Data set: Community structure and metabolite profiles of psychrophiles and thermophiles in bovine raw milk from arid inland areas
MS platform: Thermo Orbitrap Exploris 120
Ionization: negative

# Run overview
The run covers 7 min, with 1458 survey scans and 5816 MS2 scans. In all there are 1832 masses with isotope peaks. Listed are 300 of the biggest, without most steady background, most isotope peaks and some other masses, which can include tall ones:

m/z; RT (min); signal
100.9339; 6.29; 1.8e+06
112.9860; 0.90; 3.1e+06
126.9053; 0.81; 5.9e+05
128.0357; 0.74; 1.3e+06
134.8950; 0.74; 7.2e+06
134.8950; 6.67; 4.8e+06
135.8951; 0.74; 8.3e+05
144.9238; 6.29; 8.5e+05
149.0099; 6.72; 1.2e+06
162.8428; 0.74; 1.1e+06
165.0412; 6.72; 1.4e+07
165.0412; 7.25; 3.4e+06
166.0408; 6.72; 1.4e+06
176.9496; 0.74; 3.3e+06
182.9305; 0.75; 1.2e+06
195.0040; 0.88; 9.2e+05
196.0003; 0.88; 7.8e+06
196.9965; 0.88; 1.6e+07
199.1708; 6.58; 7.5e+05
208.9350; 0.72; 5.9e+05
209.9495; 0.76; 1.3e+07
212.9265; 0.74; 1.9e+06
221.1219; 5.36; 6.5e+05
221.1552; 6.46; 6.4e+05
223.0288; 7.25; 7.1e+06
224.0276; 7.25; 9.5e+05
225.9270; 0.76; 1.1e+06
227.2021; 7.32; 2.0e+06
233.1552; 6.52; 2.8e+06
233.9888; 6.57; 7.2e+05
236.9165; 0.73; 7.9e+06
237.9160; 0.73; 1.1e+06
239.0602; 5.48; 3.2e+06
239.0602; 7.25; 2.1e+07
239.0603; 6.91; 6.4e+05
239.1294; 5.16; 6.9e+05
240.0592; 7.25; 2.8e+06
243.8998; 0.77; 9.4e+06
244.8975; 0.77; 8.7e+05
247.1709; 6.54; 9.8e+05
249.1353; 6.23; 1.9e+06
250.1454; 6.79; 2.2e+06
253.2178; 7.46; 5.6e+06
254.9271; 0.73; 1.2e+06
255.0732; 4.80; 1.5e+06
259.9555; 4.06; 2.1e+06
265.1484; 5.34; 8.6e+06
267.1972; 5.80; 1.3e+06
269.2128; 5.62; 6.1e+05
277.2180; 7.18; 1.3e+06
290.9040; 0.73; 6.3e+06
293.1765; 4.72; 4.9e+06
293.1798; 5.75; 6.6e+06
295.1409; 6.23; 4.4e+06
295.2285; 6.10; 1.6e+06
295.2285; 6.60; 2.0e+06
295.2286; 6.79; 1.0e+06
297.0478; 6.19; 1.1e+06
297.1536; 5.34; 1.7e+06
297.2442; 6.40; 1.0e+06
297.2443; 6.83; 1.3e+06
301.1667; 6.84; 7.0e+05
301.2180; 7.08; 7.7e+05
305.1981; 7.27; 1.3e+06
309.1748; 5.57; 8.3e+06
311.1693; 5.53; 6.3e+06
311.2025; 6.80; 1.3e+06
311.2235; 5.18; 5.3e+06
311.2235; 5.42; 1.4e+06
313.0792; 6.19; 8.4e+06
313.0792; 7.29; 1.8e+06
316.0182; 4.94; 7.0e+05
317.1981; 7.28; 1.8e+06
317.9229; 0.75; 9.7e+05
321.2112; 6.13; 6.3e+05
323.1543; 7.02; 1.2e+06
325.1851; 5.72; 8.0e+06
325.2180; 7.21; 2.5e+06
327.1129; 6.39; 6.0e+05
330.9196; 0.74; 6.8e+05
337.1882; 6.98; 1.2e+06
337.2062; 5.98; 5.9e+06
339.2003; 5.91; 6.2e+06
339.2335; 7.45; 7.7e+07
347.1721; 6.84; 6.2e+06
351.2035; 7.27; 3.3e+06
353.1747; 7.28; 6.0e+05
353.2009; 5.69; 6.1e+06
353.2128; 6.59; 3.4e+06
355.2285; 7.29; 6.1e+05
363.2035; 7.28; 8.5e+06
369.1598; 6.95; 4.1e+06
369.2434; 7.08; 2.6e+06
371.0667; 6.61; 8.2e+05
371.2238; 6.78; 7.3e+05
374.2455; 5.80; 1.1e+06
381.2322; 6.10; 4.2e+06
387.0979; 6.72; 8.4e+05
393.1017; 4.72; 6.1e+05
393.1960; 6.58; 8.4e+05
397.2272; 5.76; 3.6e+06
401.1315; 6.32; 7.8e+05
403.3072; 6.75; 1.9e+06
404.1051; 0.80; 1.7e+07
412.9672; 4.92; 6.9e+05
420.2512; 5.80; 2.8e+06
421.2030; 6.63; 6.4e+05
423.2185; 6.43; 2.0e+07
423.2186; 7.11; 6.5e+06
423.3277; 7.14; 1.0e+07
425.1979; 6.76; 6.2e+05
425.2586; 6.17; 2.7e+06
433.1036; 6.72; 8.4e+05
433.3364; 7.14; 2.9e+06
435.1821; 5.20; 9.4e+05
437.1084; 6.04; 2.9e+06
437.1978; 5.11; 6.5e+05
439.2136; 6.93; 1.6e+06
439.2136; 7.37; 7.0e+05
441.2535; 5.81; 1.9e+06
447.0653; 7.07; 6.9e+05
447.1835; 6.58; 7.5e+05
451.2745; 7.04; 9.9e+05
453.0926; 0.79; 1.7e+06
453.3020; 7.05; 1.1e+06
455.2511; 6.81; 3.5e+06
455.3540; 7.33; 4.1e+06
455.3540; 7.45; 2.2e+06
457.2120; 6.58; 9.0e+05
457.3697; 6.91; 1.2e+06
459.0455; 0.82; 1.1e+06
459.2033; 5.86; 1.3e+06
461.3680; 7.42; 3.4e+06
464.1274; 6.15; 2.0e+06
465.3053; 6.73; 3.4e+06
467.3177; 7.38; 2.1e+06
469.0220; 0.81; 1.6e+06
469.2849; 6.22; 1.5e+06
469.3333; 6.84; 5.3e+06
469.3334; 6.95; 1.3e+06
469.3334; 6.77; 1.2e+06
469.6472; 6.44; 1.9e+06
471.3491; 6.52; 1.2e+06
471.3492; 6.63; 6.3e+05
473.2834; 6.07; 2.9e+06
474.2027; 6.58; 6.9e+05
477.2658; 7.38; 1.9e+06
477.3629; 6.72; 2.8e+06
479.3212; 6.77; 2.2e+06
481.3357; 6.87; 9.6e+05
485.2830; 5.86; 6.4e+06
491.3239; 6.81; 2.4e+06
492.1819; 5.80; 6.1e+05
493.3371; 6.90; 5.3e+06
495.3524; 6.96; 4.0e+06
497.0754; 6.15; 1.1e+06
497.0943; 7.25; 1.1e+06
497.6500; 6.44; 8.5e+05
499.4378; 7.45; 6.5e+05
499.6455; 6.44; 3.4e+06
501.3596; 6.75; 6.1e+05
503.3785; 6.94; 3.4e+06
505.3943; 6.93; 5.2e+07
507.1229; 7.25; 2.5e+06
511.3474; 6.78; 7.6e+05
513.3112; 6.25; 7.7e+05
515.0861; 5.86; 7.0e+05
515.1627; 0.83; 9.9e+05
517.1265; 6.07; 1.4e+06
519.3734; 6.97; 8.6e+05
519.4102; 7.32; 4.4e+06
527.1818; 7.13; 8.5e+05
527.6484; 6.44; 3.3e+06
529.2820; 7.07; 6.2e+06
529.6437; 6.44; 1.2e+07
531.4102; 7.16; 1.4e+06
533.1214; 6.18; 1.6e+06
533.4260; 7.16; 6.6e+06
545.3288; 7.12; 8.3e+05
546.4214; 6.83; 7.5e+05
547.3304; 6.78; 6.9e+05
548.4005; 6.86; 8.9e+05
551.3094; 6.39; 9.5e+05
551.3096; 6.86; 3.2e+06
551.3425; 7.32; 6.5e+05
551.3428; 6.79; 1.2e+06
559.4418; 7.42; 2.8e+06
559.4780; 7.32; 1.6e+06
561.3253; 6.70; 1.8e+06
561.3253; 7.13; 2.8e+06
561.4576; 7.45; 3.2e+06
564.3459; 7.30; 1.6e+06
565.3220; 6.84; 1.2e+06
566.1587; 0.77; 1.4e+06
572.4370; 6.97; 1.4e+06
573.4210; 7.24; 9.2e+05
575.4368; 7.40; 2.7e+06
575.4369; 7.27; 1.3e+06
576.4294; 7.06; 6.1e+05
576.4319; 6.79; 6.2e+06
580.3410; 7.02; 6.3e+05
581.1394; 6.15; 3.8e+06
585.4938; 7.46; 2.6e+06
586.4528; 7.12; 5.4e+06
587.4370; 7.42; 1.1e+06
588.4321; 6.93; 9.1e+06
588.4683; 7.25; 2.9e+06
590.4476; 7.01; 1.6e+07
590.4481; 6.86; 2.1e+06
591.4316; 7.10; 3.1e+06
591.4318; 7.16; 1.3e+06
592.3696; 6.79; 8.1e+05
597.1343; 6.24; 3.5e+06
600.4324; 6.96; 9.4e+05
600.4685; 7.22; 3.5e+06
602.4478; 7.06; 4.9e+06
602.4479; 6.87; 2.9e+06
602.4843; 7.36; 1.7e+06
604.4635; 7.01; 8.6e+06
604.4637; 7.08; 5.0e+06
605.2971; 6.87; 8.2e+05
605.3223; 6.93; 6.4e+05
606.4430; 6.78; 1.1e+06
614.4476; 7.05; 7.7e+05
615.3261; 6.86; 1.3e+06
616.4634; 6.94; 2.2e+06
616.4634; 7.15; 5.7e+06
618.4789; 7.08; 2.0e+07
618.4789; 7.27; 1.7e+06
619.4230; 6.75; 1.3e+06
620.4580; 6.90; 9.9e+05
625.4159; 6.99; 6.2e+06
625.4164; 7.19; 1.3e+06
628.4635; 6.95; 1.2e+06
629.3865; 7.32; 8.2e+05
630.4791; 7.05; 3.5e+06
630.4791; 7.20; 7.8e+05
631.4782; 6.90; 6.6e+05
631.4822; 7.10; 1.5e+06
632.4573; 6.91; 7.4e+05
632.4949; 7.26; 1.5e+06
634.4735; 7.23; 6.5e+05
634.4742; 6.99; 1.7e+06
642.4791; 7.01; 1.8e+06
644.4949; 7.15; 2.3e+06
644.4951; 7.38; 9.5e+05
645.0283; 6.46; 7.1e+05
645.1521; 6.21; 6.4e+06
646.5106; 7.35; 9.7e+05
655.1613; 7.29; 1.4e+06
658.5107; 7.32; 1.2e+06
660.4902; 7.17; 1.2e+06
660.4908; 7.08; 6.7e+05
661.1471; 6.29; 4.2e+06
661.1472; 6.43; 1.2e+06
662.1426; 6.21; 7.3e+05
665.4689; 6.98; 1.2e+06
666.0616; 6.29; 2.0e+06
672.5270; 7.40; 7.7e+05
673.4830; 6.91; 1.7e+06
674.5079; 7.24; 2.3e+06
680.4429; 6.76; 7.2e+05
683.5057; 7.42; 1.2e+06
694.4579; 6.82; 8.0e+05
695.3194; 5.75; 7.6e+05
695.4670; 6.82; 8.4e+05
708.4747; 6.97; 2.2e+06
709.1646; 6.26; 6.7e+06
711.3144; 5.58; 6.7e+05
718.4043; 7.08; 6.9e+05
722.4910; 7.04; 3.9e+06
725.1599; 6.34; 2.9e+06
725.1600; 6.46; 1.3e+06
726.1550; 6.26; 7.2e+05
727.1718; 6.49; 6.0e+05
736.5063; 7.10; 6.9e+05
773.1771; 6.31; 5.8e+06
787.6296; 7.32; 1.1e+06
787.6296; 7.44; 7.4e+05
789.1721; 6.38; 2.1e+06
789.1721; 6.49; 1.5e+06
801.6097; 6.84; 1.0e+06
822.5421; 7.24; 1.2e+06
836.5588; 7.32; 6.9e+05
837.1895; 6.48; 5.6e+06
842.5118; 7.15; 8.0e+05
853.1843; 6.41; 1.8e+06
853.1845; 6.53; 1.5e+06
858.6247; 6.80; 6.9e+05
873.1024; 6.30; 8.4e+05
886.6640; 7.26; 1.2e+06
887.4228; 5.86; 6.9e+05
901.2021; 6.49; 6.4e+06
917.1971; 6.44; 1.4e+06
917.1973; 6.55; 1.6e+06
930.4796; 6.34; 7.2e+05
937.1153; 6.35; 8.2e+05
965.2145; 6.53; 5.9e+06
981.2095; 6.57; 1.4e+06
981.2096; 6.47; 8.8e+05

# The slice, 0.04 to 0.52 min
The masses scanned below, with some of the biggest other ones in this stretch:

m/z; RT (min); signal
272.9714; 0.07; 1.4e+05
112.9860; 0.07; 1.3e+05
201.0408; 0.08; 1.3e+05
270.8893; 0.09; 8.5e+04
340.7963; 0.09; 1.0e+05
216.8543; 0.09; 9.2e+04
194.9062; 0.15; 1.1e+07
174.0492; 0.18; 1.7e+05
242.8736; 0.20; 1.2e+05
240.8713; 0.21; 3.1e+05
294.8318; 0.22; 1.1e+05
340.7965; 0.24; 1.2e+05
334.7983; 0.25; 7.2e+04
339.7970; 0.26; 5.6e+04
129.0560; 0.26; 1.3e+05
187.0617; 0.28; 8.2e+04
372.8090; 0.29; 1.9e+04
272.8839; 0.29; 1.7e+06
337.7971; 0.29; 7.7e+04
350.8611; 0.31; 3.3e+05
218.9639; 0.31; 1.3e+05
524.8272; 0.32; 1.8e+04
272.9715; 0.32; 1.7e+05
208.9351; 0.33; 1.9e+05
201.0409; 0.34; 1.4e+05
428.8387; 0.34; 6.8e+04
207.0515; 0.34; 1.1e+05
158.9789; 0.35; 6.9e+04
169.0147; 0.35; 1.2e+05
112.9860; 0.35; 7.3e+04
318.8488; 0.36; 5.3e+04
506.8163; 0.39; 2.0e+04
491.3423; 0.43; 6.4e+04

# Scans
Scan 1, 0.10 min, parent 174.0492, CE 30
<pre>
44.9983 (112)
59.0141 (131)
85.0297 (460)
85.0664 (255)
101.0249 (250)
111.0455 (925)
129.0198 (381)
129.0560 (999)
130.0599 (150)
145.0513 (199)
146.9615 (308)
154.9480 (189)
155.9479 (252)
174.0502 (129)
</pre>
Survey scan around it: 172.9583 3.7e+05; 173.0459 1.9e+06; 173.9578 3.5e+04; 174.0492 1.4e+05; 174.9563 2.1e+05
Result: Ion C7H9O5-, likely [M-H]- of C7H10O5; structure open. What was isolated is the M+1 isotope of that ion.

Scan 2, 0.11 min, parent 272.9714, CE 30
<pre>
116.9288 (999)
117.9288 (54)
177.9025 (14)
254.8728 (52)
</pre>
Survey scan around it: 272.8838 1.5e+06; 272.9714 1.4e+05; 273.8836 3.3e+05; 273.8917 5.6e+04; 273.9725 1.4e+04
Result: Reads as inorganic or metal-containing ion. The spectrum may be mixed.

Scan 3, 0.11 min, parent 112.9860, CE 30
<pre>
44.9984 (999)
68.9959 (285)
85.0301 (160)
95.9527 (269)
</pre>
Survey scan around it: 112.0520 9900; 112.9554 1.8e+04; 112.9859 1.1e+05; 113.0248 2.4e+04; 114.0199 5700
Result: The ion is C2F3O2-. Some main peaks are unassigned, so the spectrum may be mixed.

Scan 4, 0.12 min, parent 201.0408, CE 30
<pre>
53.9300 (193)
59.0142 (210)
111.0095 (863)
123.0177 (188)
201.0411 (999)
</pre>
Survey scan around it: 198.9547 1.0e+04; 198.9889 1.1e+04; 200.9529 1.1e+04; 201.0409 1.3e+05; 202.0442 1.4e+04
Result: Ion C8H9O6-, likely [M-H]- of C8H10O6; structure open.
Possible structures for C8H10O6 [M-H]- (probability): [5-(2-hydroxyethyl)-2-oxo-1,3-dioxol-4-yl]methyl acetate, CC(=O)OCc1oc(=O)oc1CCO: 36% | 2-(1,2-dihydroxypropyl)-1,3-dioxepine-4,7-dione, CC(O)C(O)C1OC(=O)C=CC(=O)O1: 15% | 2-[2-(2-ethoxy-2-oxoethyl)-3-oxooxiran-2-yl]acetic acid, CCOC(=O)CC1(CC(=O)O)OC1=O: 9% | none of these: 40%
Peak formulas, by exact mass: 59.0142 C2H3O2- | 111.0095 C5H3O3- (loss of C3H6O3) | 201.0411 precursor

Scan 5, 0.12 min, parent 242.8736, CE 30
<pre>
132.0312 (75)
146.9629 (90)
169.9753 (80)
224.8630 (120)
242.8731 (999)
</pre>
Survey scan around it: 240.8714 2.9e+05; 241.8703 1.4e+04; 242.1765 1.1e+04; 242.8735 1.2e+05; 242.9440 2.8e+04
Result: Reads as inorganic or metal-containing ion.

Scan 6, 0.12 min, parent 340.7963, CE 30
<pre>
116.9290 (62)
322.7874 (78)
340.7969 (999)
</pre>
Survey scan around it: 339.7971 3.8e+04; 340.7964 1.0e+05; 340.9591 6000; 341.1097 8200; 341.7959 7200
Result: Reads as inorganic or metal-containing ion. A better scan would help confirm this.

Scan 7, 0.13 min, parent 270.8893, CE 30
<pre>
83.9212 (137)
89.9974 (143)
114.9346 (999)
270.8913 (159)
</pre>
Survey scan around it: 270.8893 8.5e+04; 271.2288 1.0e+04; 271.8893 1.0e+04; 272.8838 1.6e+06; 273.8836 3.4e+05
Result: Reads as inorganic or metal-containing ion. A better scan would help confirm this.

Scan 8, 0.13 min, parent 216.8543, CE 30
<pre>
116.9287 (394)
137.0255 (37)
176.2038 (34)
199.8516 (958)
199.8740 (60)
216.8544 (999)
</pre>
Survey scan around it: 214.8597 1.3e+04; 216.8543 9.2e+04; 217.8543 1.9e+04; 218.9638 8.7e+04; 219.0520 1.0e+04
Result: Reads as inorganic or metal-containing ion.

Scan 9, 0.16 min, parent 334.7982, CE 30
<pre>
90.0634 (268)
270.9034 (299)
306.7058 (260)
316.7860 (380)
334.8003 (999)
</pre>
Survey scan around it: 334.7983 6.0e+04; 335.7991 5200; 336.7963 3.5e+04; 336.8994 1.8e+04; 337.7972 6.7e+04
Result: Reads as inorganic or metal-containing ion.

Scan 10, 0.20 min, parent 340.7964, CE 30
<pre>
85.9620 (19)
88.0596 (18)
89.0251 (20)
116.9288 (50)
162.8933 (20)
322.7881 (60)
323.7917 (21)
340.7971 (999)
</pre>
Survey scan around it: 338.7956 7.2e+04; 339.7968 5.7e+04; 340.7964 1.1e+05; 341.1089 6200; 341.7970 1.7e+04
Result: Reads as inorganic or metal-containing ion. A better scan would help confirm this.

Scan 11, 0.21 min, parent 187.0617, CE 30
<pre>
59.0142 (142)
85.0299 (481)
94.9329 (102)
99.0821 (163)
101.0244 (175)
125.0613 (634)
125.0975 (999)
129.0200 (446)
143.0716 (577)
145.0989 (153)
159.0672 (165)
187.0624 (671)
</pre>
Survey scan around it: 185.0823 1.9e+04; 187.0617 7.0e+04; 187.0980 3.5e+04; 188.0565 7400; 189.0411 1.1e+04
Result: Ion C8H11O5-, likely [M-H]- of C8H12O5; structure open.
Possible structures for C8H12O5 [M-H]- (probability): 5-ethyl-5-hydroxy-2,2-dimethyl-1,3-dioxane-4,6-dione, CCC1(O)C(=O)OC(C)(C)OC1=O: 17% | 3-(2,2-dimethyl-5-oxo-1,3-dioxolan-4-yl)propanoic acid, CC1(C)OC(=O)C(CCC(=O)O)O1: 11% | none of these: 72%
Peak formulas, by exact mass: 59.0142 C2H3O2- | 85.0299 C4H5O2- | 99.0821 C6H11O- (loss of C2O4) | 101.0244 C4H5O3- (loss of C4H6O2) | 125.0613 C7H9O2- (loss of CH2O3) | 129.0200 C5H5O4- (loss of C3H6O) | 143.0716 C7H11O3- (loss of CO2) | 159.0672 C7H11O4- (loss of CO) | 187.0624 precursor

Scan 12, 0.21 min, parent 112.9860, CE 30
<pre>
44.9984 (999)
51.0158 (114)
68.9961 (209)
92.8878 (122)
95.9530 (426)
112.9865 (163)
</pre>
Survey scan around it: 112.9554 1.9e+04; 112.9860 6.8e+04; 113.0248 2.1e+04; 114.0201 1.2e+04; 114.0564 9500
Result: The ion is C2F3O2-. Some main peaks are unassigned, so the spectrum may be mixed.

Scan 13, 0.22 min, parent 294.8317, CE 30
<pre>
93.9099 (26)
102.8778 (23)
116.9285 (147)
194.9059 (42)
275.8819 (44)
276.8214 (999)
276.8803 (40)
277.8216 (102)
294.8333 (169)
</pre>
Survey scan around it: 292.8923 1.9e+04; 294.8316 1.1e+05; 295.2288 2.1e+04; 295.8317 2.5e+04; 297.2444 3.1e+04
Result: Reads as inorganic or metal-containing ion.

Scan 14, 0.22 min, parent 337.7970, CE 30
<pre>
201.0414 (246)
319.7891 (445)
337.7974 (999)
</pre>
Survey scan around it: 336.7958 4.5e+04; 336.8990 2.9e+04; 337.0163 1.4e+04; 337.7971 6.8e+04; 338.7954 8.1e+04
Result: Reads as inorganic or metal-containing ion. A better scan would help confirm this.

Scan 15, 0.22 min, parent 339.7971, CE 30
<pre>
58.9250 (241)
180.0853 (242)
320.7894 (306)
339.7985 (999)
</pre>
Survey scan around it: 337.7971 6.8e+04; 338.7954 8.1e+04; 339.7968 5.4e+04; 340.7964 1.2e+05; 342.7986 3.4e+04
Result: Reads as inorganic or metal-containing ion. A better scan would help confirm this.

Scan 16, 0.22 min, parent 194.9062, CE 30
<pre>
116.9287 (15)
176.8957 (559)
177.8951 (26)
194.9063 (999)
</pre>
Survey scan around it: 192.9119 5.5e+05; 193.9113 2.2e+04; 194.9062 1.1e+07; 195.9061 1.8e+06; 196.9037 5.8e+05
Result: Reads as inorganic or metal-containing ion.

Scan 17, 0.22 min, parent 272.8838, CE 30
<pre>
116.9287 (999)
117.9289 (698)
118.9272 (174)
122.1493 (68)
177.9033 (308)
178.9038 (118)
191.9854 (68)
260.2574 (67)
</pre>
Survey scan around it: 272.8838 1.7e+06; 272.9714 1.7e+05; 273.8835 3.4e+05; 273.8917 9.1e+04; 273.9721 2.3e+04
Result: Reads as inorganic or metal-containing ion.

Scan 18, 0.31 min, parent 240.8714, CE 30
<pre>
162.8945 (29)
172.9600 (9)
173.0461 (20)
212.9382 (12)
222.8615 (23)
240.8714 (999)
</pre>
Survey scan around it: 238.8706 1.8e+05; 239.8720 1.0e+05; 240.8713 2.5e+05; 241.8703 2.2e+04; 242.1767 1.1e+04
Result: Reads as inorganic or metal-containing ion.

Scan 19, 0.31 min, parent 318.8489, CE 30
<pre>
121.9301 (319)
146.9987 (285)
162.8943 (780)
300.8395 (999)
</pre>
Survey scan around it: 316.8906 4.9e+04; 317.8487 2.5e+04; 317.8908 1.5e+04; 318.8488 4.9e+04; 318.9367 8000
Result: Reads as inorganic or metal-containing ion.

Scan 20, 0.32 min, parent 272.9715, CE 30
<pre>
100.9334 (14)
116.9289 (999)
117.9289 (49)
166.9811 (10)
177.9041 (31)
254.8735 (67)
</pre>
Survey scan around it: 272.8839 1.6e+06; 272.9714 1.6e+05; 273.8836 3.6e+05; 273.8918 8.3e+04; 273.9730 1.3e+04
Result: Reads as inorganic or metal-containing ion. The spectrum may be mixed.

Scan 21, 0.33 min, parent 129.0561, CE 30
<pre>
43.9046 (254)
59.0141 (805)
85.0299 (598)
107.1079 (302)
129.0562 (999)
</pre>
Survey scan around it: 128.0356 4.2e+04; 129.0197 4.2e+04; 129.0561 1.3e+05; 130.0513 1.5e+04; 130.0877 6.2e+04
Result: Ion C6H9O3-, likely [M-H]- of C6H10O3; structure open.
Possible structures for C6H10O3 [M-H]- (probability): (Hydroxyethyl)methacrylate, C=C(C)C(=O)OCCO: 21% | 2-hydroxy-4-methylcyclobutane-1-carboxylic acid, CC1CC(O)C1C(=O)O: 8% | none of these: 71%
Peak formulas, by exact mass: 59.0141 C2H3O2- (loss of C4H6O) | 85.0299 C4H5O2- (loss of C2H4O) | 129.0562 precursor

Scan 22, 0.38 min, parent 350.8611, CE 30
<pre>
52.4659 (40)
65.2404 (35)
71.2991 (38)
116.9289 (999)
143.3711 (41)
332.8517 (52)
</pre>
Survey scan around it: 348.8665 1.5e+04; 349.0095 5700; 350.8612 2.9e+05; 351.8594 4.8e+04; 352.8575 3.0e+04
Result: Reads as inorganic or metal-containing ion.

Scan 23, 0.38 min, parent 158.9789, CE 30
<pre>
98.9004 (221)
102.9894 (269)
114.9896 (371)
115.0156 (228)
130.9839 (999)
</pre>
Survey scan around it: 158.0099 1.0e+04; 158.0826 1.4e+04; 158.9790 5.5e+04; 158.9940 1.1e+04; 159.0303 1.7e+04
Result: Neutral losses: CO to 130.9839, CO2 to 114.9896.

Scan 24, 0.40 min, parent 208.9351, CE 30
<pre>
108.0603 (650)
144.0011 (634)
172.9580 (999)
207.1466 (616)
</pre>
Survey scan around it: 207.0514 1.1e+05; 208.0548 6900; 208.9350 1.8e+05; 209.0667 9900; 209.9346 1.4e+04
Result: Ion formula probably C5H3Cl2N2OS-. A better scan would help confirm this. Some main peaks are unassigned, so the spectrum may be mixed.

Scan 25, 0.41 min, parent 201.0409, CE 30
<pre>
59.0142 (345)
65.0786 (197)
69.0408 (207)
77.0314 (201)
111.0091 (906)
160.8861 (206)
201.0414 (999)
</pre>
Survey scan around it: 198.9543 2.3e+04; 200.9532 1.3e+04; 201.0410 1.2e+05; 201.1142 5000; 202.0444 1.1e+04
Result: Ion formula probably C8H9O6-.
Possible structures for C8H10O6 [M-H]- (probability): 2-[2-(2-ethoxy-2-oxoethyl)-3-oxooxiran-2-yl]acetic acid, CCOC(=O)CC1(CC(=O)O)OC1=O: 16% | [5-(2-hydroxyethyl)-2-oxo-1,3-dioxol-4-yl]methyl acetate, CC(=O)OCc1oc(=O)oc1CCO: 9% | COC1C(=O)OC2C(OC)C(=O)OC12: 9% | none of these: 66%
Peak formulas, by exact mass: 59.0142 C2H3O2- | 111.0091 C5H3O3- (loss of C3H6O3) | 201.0414 precursor

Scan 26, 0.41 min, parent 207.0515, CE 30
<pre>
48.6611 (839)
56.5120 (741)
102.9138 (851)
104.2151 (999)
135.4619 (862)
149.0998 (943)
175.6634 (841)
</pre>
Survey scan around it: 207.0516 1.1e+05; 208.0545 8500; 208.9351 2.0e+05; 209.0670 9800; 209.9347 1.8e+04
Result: The ion is C7H11O7-. A better scan would help confirm this. Some main peaks are unassigned, so the spectrum may be mixed.

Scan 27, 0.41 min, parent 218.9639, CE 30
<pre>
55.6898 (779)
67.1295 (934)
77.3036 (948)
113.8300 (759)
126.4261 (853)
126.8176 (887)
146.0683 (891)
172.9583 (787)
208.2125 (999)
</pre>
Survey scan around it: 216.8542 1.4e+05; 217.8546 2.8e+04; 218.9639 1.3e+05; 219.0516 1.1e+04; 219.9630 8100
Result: Reads as inorganic or metal-containing ion. A better scan would help confirm this.

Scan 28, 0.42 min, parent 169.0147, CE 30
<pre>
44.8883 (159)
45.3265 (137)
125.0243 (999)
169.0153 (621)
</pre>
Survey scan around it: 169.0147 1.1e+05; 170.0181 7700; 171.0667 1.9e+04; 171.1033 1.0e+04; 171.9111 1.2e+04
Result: Ion C7H5O5-, likely [M-H]- of C7H6O5; structure open. A better scan would help confirm this.
Possible structures for C7H6O5 [M-H]- (probability): Gallic acid, O=C(O)c1cc(O)c(O)c(O)c1: 14% | Phloroglucinol carboxylic acid, O=C(O)c1c(O)cc(O)cc1O: 7% | 5-hydroxy-2-methyl-4-oxopyran-3-carboxylic acid, Cc1occ(O)c(=O)c1C(=O)O: 4% | none of these: 75%
Peak formulas, by exact mass: 125.0243 C6H5O3- (loss of CO2) | 169.0153 precursor

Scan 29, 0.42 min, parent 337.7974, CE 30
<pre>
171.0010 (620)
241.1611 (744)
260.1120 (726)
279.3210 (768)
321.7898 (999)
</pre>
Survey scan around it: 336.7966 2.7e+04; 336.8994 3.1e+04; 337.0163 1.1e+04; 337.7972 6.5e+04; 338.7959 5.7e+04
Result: Reads as inorganic or metal-containing ion. A better scan would help confirm this.

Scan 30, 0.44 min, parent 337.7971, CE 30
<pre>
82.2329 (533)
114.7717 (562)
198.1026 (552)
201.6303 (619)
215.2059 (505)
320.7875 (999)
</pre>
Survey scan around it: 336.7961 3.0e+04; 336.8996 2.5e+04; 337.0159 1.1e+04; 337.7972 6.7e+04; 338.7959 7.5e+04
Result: Reads as inorganic or metal-containing ion. A better scan would help confirm this.

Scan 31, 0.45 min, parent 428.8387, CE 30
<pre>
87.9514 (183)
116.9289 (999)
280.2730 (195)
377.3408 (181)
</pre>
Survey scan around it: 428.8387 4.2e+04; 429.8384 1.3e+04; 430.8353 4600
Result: Reads as inorganic or metal-containing ion.

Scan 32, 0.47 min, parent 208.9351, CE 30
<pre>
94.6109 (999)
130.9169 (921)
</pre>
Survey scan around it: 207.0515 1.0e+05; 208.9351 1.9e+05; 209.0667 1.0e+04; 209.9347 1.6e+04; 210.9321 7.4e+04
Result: Ion formula probably C5H3Cl2N2OS-. A better scan would help confirm this. Some main peaks are unassigned, so the spectrum may be mixed.

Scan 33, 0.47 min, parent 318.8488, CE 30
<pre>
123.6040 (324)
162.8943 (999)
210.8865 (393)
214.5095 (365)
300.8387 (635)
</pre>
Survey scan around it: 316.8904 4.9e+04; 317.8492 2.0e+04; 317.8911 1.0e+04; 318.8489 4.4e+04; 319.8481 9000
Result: Reads as inorganic or metal-containing ion. A better scan would help confirm this.

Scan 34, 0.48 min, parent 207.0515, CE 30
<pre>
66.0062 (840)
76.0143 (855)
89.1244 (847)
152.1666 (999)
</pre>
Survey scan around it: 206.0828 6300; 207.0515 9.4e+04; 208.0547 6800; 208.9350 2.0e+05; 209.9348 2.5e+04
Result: Ion formula probably C7H11O7-. Some main peaks are unassigned, so the spectrum may be mixed.

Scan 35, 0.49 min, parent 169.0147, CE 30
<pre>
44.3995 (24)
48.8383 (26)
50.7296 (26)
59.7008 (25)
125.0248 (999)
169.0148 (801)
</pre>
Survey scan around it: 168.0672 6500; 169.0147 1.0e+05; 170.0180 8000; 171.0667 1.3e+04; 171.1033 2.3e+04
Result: Ion C7H5O5-, likely [M-H]- of C7H6O5; structure open. A better scan would help confirm this.
Peak formulas, by exact mass: 125.0248 C6H5O3- (loss of CO2) | 169.0148 precursor

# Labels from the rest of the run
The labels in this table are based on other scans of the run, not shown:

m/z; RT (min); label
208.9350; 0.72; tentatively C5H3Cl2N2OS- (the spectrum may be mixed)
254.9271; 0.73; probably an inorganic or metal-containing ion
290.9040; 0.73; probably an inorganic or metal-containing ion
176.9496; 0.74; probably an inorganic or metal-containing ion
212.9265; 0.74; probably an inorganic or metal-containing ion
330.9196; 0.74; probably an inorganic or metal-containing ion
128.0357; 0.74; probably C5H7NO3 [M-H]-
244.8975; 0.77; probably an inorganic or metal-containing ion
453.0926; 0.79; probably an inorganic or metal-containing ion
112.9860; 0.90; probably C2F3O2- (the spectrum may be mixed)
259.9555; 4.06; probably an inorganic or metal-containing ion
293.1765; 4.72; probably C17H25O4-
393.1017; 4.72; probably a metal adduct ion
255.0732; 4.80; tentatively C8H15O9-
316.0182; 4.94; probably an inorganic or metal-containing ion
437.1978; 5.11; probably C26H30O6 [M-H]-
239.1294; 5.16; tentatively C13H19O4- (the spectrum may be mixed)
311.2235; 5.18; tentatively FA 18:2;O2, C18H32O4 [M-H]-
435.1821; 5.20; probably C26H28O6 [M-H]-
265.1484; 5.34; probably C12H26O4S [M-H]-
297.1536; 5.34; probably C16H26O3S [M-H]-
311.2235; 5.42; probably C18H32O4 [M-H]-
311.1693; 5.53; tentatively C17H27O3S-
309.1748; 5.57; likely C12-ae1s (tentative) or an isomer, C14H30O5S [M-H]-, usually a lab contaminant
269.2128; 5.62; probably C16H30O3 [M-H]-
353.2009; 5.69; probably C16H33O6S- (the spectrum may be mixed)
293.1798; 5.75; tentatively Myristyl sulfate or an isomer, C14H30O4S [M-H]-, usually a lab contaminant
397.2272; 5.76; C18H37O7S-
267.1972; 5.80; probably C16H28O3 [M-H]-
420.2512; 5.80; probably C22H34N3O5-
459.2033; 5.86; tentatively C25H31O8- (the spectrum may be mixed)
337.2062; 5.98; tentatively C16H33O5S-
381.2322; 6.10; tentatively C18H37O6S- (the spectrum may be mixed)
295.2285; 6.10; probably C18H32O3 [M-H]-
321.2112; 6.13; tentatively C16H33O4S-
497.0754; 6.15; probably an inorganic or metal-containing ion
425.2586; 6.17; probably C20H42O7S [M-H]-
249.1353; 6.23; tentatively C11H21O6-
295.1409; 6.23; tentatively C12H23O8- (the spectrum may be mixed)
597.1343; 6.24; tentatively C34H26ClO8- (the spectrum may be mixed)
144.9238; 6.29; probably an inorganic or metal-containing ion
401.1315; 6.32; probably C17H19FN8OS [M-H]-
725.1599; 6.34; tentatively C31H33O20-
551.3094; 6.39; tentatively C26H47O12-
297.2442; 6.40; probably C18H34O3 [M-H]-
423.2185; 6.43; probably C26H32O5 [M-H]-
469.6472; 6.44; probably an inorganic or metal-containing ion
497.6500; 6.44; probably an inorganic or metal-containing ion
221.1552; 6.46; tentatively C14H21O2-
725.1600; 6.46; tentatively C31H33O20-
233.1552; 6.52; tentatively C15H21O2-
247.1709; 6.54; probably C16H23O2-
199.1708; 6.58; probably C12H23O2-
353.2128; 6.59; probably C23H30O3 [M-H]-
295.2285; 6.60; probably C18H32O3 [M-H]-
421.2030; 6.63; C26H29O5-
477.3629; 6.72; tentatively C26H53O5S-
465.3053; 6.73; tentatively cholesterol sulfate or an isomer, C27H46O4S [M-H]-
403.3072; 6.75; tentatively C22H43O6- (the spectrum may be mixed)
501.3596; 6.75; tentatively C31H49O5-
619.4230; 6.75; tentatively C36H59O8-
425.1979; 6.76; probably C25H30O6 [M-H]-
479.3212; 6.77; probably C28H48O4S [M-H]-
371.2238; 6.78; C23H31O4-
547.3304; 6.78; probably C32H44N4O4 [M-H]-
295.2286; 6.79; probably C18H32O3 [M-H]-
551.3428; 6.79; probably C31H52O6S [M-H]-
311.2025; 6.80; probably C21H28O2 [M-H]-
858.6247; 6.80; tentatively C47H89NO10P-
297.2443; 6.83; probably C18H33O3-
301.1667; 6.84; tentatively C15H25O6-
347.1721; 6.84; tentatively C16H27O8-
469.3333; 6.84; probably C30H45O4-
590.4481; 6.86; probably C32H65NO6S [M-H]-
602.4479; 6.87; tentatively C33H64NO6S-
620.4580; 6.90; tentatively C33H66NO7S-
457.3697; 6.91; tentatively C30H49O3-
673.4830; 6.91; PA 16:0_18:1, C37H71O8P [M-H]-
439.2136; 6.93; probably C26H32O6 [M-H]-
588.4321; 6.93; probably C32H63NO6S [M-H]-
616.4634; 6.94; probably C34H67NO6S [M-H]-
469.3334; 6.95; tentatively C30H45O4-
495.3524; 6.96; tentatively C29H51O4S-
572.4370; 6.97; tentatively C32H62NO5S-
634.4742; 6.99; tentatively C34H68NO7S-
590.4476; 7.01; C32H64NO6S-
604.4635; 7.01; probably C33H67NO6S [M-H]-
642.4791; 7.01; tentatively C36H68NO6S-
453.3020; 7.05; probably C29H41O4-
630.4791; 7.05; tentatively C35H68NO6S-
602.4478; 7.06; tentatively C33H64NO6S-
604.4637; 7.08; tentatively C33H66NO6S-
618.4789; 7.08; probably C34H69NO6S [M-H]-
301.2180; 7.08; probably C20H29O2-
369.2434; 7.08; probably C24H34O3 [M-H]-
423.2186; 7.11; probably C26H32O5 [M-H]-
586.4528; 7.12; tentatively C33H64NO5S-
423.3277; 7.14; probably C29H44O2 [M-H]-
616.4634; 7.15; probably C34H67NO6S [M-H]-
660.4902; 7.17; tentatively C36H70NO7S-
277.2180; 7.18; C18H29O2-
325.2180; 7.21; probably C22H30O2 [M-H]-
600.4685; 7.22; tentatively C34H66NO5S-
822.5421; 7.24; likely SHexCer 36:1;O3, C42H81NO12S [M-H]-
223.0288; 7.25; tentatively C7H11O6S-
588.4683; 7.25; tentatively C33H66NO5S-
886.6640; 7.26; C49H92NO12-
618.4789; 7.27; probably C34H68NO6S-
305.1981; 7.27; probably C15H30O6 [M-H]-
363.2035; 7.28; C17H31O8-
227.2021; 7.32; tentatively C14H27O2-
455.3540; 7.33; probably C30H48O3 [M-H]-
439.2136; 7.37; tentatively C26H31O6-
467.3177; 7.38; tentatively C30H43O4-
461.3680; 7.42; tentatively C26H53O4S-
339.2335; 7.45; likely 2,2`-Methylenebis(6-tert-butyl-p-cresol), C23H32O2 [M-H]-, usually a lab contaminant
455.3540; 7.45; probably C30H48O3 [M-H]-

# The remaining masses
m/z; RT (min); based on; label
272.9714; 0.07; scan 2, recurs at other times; probably an inorganic or metal-containing ion (perhaps background, or a peak's tail)
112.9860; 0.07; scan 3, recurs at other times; probably C2F3O2- (the spectrum may be mixed) (perhaps background, or a peak's tail)
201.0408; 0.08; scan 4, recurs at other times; probably C8H10O6 [M-H]- (perhaps background, or a peak's tail)
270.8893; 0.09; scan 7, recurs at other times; probably an inorganic or metal-containing ion (perhaps background, or a peak's tail)
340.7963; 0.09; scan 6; probably an inorganic or metal-containing ion
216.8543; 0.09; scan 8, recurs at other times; probably an inorganic or metal-containing ion (perhaps background, or a peak's tail)
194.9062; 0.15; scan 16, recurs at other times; probably an inorganic or metal-containing ion (perhaps background, or a peak's tail)
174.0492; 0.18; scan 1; perhaps an isotope peak of C7H9O5-
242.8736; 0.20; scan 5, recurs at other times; probably an inorganic or metal-containing ion (perhaps background, or a peak's tail)
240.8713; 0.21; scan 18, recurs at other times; probably an inorganic or metal-containing ion (perhaps background, or a peak's tail)
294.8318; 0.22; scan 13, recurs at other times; probably an inorganic or metal-containing ion (perhaps background, or a peak's tail)
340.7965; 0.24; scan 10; probably an inorganic or metal-containing ion
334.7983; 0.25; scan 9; probably an inorganic or metal-containing ion
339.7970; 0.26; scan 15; probably an inorganic or metal-containing ion
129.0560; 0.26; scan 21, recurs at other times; probably C6H10O3 [M-H]- (perhaps background, or a peak's tail)
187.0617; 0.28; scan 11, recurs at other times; probably C8H12O5 [M-H]- (perhaps background, or a peak's tail)
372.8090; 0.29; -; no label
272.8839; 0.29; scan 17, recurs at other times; probably an inorganic or metal-containing ion (perhaps background, or a peak's tail)
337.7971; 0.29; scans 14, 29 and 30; probably an inorganic or metal-containing ion
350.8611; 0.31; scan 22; probably an inorganic or metal-containing ion
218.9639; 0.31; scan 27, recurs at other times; probably an inorganic or metal-containing ion (perhaps background, or a peak's tail)
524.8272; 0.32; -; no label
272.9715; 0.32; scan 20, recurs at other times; probably an inorganic or metal-containing ion (perhaps background, or a peak's tail)
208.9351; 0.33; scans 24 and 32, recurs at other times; tentatively C5H3Cl2N2OS- (the spectrum may be mixed) (perhaps background, or a peak's tail)
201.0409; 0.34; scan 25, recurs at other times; tentatively C8H9O6- (perhaps background, or a peak's tail)
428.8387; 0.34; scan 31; probably an inorganic or metal-containing ion
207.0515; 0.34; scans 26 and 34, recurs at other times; probably C7H11O7- (the spectrum may be mixed) (perhaps background, or a peak's tail)
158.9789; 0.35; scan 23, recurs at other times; no label (perhaps background, or a peak's tail)
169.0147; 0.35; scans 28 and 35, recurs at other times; probably C7H6O5 [M-H]- (perhaps background, or a peak's tail)
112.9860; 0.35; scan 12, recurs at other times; probably C2F3O2- (the spectrum may be mixed) (perhaps background, or a peak's tail)
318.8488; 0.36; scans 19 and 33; probably an inorganic or metal-containing ion
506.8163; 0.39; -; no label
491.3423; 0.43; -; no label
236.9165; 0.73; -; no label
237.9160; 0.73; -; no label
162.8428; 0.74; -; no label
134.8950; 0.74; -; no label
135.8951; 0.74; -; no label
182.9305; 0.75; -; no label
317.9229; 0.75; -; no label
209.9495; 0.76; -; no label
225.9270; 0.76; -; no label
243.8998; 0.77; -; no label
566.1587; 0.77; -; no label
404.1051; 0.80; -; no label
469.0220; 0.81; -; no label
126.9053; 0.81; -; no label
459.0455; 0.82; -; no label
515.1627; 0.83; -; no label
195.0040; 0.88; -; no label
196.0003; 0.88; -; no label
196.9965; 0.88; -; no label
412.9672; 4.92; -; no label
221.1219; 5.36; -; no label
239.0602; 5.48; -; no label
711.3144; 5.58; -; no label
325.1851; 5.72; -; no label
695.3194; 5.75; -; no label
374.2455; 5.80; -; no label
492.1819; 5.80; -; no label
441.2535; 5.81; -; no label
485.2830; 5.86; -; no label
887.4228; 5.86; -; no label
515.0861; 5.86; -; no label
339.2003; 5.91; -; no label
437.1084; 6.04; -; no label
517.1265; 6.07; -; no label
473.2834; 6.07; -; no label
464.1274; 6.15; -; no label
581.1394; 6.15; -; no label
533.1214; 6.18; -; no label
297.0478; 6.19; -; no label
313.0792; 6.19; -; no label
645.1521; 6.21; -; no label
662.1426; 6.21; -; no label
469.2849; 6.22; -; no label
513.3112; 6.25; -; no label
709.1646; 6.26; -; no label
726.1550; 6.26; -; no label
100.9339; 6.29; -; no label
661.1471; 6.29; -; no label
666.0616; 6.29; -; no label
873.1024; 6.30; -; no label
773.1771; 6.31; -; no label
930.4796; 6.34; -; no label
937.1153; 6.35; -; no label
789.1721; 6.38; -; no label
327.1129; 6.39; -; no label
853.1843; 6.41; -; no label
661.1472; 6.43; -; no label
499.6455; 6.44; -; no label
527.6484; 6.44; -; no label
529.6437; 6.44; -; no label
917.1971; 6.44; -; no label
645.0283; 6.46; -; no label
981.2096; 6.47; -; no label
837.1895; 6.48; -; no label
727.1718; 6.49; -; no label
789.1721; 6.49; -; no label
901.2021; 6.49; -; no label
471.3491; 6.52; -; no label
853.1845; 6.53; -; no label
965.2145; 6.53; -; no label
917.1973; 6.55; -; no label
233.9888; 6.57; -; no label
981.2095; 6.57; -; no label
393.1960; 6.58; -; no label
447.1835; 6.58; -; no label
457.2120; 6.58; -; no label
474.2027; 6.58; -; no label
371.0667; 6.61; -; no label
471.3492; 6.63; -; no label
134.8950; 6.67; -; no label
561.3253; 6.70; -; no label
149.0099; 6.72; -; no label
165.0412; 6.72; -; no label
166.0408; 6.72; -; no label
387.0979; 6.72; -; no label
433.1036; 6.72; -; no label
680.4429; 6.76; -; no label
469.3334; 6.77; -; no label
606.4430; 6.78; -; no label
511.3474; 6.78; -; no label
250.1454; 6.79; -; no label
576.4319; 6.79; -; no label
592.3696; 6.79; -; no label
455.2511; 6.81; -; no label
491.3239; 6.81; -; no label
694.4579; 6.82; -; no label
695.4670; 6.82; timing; probably [M+Na-2H]- of the molecule that gives 673.4830 (PA 16:0_18:1)
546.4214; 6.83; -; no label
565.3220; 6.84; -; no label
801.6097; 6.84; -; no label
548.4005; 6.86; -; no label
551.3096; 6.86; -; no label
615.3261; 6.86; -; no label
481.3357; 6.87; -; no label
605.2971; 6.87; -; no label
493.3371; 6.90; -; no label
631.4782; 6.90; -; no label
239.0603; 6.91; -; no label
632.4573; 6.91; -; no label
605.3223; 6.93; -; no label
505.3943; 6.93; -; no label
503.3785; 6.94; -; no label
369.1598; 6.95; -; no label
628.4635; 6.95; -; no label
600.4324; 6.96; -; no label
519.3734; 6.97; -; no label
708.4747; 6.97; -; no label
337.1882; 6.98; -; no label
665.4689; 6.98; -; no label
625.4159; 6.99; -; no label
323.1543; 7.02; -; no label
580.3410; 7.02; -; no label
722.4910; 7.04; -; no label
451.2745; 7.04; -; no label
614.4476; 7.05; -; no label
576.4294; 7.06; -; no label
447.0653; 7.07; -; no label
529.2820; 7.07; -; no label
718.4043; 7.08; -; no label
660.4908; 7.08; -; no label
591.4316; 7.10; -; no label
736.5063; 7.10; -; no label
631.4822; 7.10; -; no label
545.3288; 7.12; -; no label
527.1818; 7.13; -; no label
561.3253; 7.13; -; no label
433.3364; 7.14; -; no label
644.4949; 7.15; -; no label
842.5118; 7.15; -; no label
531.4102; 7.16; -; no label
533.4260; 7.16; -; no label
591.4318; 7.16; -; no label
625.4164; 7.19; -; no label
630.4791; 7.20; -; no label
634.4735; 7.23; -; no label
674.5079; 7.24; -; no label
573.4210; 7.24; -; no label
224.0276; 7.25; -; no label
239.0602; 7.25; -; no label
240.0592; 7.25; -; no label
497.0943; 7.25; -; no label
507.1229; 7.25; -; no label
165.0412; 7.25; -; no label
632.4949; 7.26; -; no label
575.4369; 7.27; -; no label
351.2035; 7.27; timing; probably [M+HCOO]- of the molecule that gives 305.1981 (C15H30O6)
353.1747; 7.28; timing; probably [M+Cl]- of the molecule that gives 363.2035 (C16H30O6)
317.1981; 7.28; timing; probably [M-H]- of the molecule that gives 363.2035 (C16H30O6)
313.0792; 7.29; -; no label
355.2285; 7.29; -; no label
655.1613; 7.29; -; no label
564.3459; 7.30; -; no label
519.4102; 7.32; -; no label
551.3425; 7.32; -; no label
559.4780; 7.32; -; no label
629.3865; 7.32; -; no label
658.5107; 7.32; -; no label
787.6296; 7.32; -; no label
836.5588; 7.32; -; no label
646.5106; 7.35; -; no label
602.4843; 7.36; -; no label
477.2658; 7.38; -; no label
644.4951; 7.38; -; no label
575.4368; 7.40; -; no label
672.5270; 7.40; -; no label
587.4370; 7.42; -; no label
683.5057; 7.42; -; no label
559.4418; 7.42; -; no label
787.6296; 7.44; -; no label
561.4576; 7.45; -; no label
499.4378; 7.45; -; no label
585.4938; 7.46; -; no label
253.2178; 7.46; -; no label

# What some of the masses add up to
- At 6.91 min, 2 masses probably come from one molecule, PA 16:0_18:1 (C37H71O8P): 673.4830 [M-H]- and 695.4670 [M+Na-2H]-.
- At 7.27 min, 2 masses probably come from one molecule, C15H30O6: 305.1981 [M-H]- and 351.2035 [M+HCOO]-.
- At 7.28 min, 3 masses probably come from one molecule, C16H30O6: 363.2035 [M+HCOO]-, 317.1981 [M-H]- and 353.1747 [M+Cl]-.